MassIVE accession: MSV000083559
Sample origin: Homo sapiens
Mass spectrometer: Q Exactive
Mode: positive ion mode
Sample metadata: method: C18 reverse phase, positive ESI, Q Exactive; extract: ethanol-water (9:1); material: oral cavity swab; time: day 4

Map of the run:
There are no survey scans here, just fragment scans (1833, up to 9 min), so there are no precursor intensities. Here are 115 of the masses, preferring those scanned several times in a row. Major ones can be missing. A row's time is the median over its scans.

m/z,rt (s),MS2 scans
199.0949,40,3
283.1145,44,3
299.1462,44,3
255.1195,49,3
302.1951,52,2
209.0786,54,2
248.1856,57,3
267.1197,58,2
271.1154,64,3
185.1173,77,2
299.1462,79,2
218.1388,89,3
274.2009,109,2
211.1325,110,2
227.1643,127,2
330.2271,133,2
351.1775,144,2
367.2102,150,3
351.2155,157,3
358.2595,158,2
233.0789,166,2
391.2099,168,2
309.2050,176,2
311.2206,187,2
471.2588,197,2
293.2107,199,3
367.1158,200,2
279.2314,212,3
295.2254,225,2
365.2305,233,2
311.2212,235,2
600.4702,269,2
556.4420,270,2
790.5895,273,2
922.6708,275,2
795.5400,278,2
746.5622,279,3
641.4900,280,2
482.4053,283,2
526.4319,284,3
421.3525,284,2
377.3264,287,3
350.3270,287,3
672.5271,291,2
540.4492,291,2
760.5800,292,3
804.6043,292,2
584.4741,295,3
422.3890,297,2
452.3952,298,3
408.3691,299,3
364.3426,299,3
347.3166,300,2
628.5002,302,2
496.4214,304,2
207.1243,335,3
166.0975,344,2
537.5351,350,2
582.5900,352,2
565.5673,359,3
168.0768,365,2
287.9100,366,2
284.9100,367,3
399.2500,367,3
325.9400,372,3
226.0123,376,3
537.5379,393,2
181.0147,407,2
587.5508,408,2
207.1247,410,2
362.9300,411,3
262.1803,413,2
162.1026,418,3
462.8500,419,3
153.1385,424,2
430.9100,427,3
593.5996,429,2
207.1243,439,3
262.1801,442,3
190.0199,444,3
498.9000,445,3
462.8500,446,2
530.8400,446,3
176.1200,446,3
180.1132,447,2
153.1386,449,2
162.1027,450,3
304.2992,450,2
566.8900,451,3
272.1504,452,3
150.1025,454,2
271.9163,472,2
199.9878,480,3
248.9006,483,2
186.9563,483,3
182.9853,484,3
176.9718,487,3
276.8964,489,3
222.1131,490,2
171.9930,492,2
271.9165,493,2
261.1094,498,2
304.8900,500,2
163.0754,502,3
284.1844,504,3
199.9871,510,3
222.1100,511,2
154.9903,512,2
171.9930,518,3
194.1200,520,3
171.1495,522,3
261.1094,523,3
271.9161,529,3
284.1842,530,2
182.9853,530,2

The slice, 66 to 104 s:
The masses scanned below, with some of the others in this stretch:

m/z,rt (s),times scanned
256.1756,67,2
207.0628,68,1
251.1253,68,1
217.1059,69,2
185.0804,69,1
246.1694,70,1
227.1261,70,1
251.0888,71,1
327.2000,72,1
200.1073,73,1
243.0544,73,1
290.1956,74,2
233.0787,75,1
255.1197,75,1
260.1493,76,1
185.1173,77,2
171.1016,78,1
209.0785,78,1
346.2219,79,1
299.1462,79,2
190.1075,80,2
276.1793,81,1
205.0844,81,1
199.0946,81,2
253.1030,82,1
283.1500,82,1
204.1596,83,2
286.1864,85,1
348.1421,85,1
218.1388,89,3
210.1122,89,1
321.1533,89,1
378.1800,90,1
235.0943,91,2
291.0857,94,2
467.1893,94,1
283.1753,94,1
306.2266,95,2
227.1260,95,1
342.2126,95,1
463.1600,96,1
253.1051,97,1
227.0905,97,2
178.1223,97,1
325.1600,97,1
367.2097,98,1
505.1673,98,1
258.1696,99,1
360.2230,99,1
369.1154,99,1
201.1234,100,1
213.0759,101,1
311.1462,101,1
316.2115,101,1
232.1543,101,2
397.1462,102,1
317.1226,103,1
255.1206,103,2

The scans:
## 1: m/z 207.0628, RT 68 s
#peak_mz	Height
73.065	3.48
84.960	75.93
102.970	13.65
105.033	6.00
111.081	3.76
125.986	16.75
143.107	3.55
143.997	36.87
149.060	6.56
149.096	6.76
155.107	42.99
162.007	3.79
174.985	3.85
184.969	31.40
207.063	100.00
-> Composition C9H12NaO4+; not identified further. This ion alone may not settle the call. Much of the strong signal is not assigned to this ion.

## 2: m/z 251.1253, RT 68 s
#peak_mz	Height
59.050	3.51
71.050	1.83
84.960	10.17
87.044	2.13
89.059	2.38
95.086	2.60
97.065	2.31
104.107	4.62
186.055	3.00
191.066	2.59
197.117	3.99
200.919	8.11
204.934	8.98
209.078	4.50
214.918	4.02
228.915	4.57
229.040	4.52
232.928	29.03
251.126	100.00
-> Tentative composition C12H20NaO4+. This ion alone may not settle the call.

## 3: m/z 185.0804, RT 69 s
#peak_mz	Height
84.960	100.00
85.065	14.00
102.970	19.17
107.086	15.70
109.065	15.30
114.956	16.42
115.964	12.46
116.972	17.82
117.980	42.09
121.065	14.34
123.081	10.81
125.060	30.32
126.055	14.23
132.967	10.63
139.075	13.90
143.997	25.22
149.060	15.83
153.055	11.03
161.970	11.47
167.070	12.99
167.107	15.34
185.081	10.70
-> Likely formula C9H12O4 ([M+H]+, ion C9H13O4+). Much of the strong signal is not assigned to this ion.

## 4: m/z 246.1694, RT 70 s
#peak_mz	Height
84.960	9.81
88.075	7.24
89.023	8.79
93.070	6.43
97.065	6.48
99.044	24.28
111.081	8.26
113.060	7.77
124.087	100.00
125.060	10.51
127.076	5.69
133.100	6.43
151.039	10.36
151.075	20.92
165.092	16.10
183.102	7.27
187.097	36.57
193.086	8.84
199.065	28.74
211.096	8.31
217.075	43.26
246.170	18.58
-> Likely formula C12H24NO4 ([M]+, ion C12H24NO4+).

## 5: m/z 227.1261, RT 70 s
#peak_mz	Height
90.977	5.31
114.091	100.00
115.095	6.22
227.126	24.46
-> Tentative composition C12H19O4+. This scan alone may not settle the call. Much of the strong signal is not assigned to this ion.

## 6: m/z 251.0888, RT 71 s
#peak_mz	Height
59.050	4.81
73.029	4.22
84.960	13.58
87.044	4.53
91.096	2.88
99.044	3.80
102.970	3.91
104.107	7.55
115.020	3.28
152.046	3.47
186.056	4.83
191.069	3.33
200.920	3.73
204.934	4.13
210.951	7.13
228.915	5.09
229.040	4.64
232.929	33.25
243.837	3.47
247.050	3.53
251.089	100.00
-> Tentative composition C11H16NaO5+. This scan alone may not settle the call.

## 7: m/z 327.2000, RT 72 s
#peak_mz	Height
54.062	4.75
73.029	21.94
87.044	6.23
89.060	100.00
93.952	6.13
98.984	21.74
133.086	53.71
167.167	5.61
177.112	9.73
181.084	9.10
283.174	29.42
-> [M+H]+ of C14H30O8; best candidate, uncertain: heptaethylene glycol, OCCOCCOCCOCCOCCOCCOCCO. Estimated probability 0.58. Class: Organooxygen compounds.
Structure candidates for C14H30O8 [M+H]+, most likely first:
heptaethylene glycol, OCCOCCOCCOCCOCCOCCOCCO: 58%
other: 42%
Peaks:
283.174 = C12H27O7+
177.112 = C8H17O4+
133.086 = C6H13O3+
89.060 = C4H9O2+
87.044 = C4H7O2+
73.029 = C3H5O2+

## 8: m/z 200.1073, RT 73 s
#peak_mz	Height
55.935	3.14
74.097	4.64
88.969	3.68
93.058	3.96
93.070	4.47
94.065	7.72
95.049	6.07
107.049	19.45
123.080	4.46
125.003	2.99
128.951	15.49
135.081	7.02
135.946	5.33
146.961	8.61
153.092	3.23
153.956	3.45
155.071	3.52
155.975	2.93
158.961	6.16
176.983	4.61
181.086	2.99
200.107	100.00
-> Likely formula C13H13NO ([M+H]+, ion C13H14NO+).

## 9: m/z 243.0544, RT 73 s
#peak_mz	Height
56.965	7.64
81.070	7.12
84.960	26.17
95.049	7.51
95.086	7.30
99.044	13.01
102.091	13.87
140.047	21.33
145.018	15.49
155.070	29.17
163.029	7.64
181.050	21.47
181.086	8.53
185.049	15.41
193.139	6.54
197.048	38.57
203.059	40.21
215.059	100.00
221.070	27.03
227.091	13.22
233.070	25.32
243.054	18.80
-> Precursor loses CO to 215.059. Small ions: 95.086 C7H11+, 81.070 C6H9+.

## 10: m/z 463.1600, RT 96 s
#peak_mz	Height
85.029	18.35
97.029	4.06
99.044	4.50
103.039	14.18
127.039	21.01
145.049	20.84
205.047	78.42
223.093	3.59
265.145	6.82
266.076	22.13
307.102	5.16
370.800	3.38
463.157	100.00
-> [M+Na]+ of C21H28O10; best candidate, uncertain: COc1cc(C(O)C(CO)Oc2c(OC)cc(C(O)C(O)CO)cc2OC)ccc1O. This scan alone may not settle the call. Estimated probability 0.54.
Structure candidates for C21H28O10 [M+Na]+, most likely first:
COc1cc(C(O)C(CO)Oc2c(OC)cc(C(O)C(O)CO)cc2OC)ccc1O: 54%
other: 46%
Peaks:
463.157 = precursor
307.102 = C12H19O9+
266.076 = C11H15NaO6+•
265.145 = C15H21O4+
223.093 = C10H16NaO4+
205.047 = C9H10NaO4+
145.049 = C6H9O4+
127.039 = C6H7O3+
103.039 = C4H7O3+
99.044 = C5H7O2+
97.029 = C5H5O2+
85.029 = C4H5O2+

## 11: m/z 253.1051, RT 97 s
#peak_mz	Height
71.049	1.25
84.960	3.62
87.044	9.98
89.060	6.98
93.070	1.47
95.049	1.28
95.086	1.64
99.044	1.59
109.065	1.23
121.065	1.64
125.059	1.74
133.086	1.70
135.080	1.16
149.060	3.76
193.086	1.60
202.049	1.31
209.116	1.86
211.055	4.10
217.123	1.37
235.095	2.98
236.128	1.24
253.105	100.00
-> Tentative composition C11H18NaO5+. Estimated probability 0.63.
Peaks:
253.105 = precursor
235.095 = C11H16NaO4+
209.116 = C10H18NaO3+
193.086 = C11H13O3+
149.060 = C9H9O2+
135.080 = C9H11O+
133.086 = C6H13O3+
125.059 = C7H9O2+
121.065 = C8H9O+
109.065 = C7H9O+
99.044 = C5H7O2+
95.086 = C7H11+
95.049 = C6H7O+
93.070 = C7H9+
89.060 = C4H9O2+
87.044 = C4H7O2+
71.049 = C4H7O+

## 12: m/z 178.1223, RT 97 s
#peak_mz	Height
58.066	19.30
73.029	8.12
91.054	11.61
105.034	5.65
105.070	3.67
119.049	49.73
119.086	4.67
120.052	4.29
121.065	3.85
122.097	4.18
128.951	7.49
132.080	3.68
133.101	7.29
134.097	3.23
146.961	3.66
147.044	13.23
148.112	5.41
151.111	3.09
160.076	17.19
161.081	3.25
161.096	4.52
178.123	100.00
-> Likely formula C11H16NO ([M]+, ion C11H16NO+). Estimated probability 0.74.
Structure candidates for C11H16NO [M]+, most likely first:
(2-formylphenyl)methyl-trimethylazanium, C[N+](C)(C)Cc1ccccc1C=O: 19%
(3-formylphenyl)methyl-trimethylazanium, C[N+](C)(C)Cc1cccc(C=O)c1: 5%
trimethyl(phenacyl)azanium, C[N+](C)(C)CC(=O)c1ccccc1: 3%
other: 73%
Peaks:
178.123 = precursor
161.096 = C11H13O+
151.111 = C10H15O+
148.112 = C10H14N+
134.097 = C9H12N+
133.101 = C10H13+
132.080 = C9H10N+
122.097 = C8H12N+
121.065 = C8H9O+
119.086 = C9H11+
119.049 = C8H7O+
105.070 = C8H9+
105.034 = C7H5O+
91.054 = C7H7+
58.066 = C3H8N+

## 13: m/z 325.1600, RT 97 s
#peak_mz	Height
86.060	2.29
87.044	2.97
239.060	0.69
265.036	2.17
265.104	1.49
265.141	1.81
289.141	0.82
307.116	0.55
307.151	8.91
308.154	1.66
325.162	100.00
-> Likely formula C15H26O6 ([M+Na]+, ion C15H26NaO6+). Estimated probability 0.77.
Peaks:
325.162 = precursor
307.151 = C15H24NaO5+
265.141 = C13H22NaO4+
265.104 = C12H18NaO5+
87.044 = C4H7O2+

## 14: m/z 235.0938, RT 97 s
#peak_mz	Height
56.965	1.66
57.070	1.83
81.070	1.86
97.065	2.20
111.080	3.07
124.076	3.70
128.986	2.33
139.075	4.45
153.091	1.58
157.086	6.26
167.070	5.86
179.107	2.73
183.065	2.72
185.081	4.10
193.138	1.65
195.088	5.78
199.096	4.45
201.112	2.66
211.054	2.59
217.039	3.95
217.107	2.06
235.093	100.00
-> Small ions: 81.070 C6H9+, 57.070 C4H9+.

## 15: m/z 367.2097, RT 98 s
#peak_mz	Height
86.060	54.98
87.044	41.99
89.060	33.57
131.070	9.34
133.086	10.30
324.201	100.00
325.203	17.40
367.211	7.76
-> Small ions: 89.060 C4H9O2+, 87.044 C4H7O2+, 86.060 C4H8NO+. Often a marker: 89.060 (polyethylene glycol unit); isomers are possible.

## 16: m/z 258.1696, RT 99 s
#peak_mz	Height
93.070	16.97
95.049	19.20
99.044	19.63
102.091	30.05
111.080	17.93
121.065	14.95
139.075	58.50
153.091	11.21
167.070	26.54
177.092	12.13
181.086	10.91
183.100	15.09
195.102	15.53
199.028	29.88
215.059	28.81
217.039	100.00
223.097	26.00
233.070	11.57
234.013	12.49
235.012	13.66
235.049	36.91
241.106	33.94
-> Tentative composition C13H24NO4+. This scan alone may not settle the call.

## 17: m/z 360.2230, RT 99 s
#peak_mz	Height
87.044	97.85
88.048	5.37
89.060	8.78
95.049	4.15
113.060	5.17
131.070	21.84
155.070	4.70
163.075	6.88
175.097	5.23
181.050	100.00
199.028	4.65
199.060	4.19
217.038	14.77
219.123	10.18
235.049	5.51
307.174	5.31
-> Tentative composition C14H34NO9+. Estimated probability 0.58.
Peaks:
307.174 = C14H27O7+
181.050 = C9H9O4+
175.097 = C8H15O4+
163.075 = C10H11O2+
155.070 = C8H11O3+
131.070 = C6H11O3+
113.060 = C6H9O2+
95.049 = C6H7O+
89.060 = C4H9O2+
87.044 = C4H7O2+

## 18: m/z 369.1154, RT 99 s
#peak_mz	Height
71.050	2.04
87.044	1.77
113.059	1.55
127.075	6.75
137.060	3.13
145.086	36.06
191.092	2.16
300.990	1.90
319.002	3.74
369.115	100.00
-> Likely formula C15H22O9 ([M+Na]+, ion C15H22NaO9+). This scan alone may not settle the call. Estimated probability 0.72.
Peaks:
369.115 = precursor
191.092 = C8H15O5+
145.086 = C7H13O3+
137.060 = C8H9O2+
127.075 = C7H11O2+
113.059 = C6H9O2+
87.044 = C4H7O2+
71.050 = C4H7O+

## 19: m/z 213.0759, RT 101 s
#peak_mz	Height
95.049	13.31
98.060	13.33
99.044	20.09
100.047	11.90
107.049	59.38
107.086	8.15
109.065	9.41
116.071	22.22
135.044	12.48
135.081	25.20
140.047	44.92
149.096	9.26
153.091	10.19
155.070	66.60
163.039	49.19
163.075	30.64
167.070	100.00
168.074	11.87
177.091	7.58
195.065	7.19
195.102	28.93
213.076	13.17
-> [M+H]+ of C10H12O5; best candidate, uncertain: Danielone, COc1cc(C(=O)CO)cc(OC)c1O. Estimated probability 0.66.
Structure candidates for C10H12O5 [M+H]+, most likely first:
Danielone, COc1cc(C(=O)CO)cc(OC)c1O: 66%
other: 34%
Peaks:
213.076 = precursor
195.065 = C10H11O4+
167.070 = C9H11O3+
163.039 = C9H7O3+
155.070 = C8H11O3+
140.047 = C7H8O3+•
135.081 = C9H11O+
135.044 = C8H7O2+
109.065 = C7H9O+
107.086 = C8H11+
107.049 = C7H7O+
99.044 = C5H7O2+
95.049 = C6H7O+

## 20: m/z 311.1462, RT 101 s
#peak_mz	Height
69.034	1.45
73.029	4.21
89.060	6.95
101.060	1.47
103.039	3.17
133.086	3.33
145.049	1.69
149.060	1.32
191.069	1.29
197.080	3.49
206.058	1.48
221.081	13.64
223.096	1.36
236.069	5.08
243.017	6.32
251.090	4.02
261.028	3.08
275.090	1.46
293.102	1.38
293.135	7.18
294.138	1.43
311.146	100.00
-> Tentative composition C14H24NaO6+. Estimated probability 0.64.
Peaks:
311.146 = precursor
293.135 = C14H22NaO5+
251.090 = C11H16NaO5+
197.080 = C10H13O4+
191.069 = C11H11O3+
149.060 = C9H9O2+
145.049 = C6H9O4+
133.086 = C6H13O3+
103.039 = C4H7O3+
101.060 = C5H9O2+
89.060 = C4H9O2+
73.029 = C3H5O2+
69.034 = C4H5O+

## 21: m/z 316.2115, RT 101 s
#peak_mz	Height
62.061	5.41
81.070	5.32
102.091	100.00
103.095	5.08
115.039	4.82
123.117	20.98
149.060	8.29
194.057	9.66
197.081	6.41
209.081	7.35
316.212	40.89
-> Likely formula C16H29NO5 ([M+H]+, ion C16H30NO5+). This scan alone may not settle the call. Estimated probability 0.91.
Structure candidates for C16H29NO5 [M+H]+, most likely first:
COC(=O)CCC(=O)OCCN1C(C)(C)CC(O)CC1(C)C: 40%
C=C(CC(=O)OC)OOCCN1C(C)(C)CC(O)CC1(C)C: 4%
other: 56%
Peaks:
316.212 = precursor
149.060 = C9H9O2+
123.117 = C9H15+
115.039 = C5H7O3+
102.091 = C5H12NO+
81.070 = C6H9+
62.061 = C2H8NO+

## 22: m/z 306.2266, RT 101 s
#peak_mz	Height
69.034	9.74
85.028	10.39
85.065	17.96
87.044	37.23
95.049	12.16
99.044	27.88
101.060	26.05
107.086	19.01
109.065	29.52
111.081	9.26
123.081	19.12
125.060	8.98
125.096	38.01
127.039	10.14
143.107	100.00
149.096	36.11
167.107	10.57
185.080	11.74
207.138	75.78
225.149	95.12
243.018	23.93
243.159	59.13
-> Likely formula C15H28O5 ([M+NH4]+, ion C15H32NO5+). Estimated probability 0.74.
Peaks:
243.159 = C13H23O4+
225.149 = C13H21O3+
207.138 = C13H19O2+
167.107 = C10H15O2+
149.096 = C10H13O+
143.107 = C8H15O2+
127.039 = C6H7O3+
125.096 = C8H13O+
125.060 = C7H9O2+
123.081 = C8H11O+
111.081 = C7H11O+
109.065 = C7H9O+
107.086 = C8H11+
101.060 = C5H9O2+
99.044 = C5H7O2+
95.049 = C6H7O+
87.044 = C4H7O2+
85.065 = C5H9O+
85.028 = C4H5O2+
69.034 = C4H5O+

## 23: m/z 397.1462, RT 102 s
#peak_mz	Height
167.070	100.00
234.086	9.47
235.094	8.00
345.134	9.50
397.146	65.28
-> Tentatively Dihydrosyringin, COc1cc(CCCO)cc(OC)c1OC1OC(CO)C(O)C(O)C1O or a related isomer (C17H26O9, [M+Na]+). Estimated probability 0.51.
Structure candidates for C17H26O9 [M+Na]+, most likely first:
Dihydrosyringin, COc1cc(CCCO)cc(OC)c1OC1OC(CO)C(O)C(O)C1O: 41%
other: 59%
Peaks:
397.146 = precursor
235.094 = C11H16NaO4+
167.070 = C9H11O3+

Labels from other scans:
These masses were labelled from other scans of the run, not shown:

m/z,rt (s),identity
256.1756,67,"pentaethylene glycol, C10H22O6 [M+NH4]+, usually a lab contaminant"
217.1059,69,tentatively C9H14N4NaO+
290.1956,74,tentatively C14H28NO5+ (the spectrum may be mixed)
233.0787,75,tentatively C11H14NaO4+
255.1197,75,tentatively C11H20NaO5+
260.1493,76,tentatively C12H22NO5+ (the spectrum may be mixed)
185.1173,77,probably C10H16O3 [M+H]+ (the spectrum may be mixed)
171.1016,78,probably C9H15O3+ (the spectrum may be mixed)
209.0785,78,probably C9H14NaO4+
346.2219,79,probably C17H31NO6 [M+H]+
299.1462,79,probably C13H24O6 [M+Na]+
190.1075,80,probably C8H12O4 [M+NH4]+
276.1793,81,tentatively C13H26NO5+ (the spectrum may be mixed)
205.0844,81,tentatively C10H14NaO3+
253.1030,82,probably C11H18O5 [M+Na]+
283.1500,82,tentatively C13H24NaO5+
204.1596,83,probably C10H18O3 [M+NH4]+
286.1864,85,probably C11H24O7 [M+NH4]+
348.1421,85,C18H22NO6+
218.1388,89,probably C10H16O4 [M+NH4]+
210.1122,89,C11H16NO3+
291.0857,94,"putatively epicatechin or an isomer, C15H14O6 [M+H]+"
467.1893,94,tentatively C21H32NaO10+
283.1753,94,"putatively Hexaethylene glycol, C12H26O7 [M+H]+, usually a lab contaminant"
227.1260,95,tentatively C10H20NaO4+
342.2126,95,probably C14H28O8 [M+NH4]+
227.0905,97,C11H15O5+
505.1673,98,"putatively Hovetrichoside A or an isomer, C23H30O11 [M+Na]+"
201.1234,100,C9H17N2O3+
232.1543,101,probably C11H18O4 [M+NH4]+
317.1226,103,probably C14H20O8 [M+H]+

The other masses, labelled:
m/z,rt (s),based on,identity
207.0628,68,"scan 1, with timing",probably [M+Na]+ of the molecule that gives 185.0804 (C9H12O4)
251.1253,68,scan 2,tentatively C12H20NaO4+
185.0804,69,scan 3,probably C9H12O4 [M+H]+ (the spectrum may be mixed)
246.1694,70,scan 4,probably C12H24NO4 [M]+
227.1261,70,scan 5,tentatively C12H19O4+ (the spectrum may be mixed)
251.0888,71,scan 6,tentatively C11H16NaO5+
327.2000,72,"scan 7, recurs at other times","tentatively heptaethylene glycol, C14H30O8 [M+H]+, usually a lab contaminant (perhaps background, or a peak's tail)"
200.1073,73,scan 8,probably C13H13NO [M+H]+
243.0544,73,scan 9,unknown
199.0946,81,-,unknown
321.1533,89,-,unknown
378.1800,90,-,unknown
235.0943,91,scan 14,unknown
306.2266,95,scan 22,probably C15H28O5 [M+NH4]+
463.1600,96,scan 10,"tentatively COc1cc(C(O)C(CO)Oc2c(OC)cc(C(O)C(O)CO)cc2OC)ccc1O, C21H28O10 [M+Na]+"
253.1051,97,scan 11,tentatively C11H18NaO5+
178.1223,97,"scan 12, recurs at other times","probably C11H16NO [M]+ (perhaps background, or a peak's tail)"
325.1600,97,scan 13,probably C15H26O6 [M+Na]+
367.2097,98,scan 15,unknown
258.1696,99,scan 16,tentatively C13H24NO4+
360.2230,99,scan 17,tentatively C14H34NO9+
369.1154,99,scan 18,probably C15H22O9 [M+Na]+
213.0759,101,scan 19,"tentatively Danielone, C10H12O5 [M+H]+"
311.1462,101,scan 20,tentatively C14H24NaO6+
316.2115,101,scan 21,probably C16H29NO5 [M+H]+
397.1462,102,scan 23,"tentatively Dihydrosyringin or an isomer, C17H26O9 [M+Na]+"
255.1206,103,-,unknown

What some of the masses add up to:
- At 69 s, 2 masses probably come from one molecule, C9H12O4: 185.0804 [M+H]+ and 207.0628 [M+Na]+.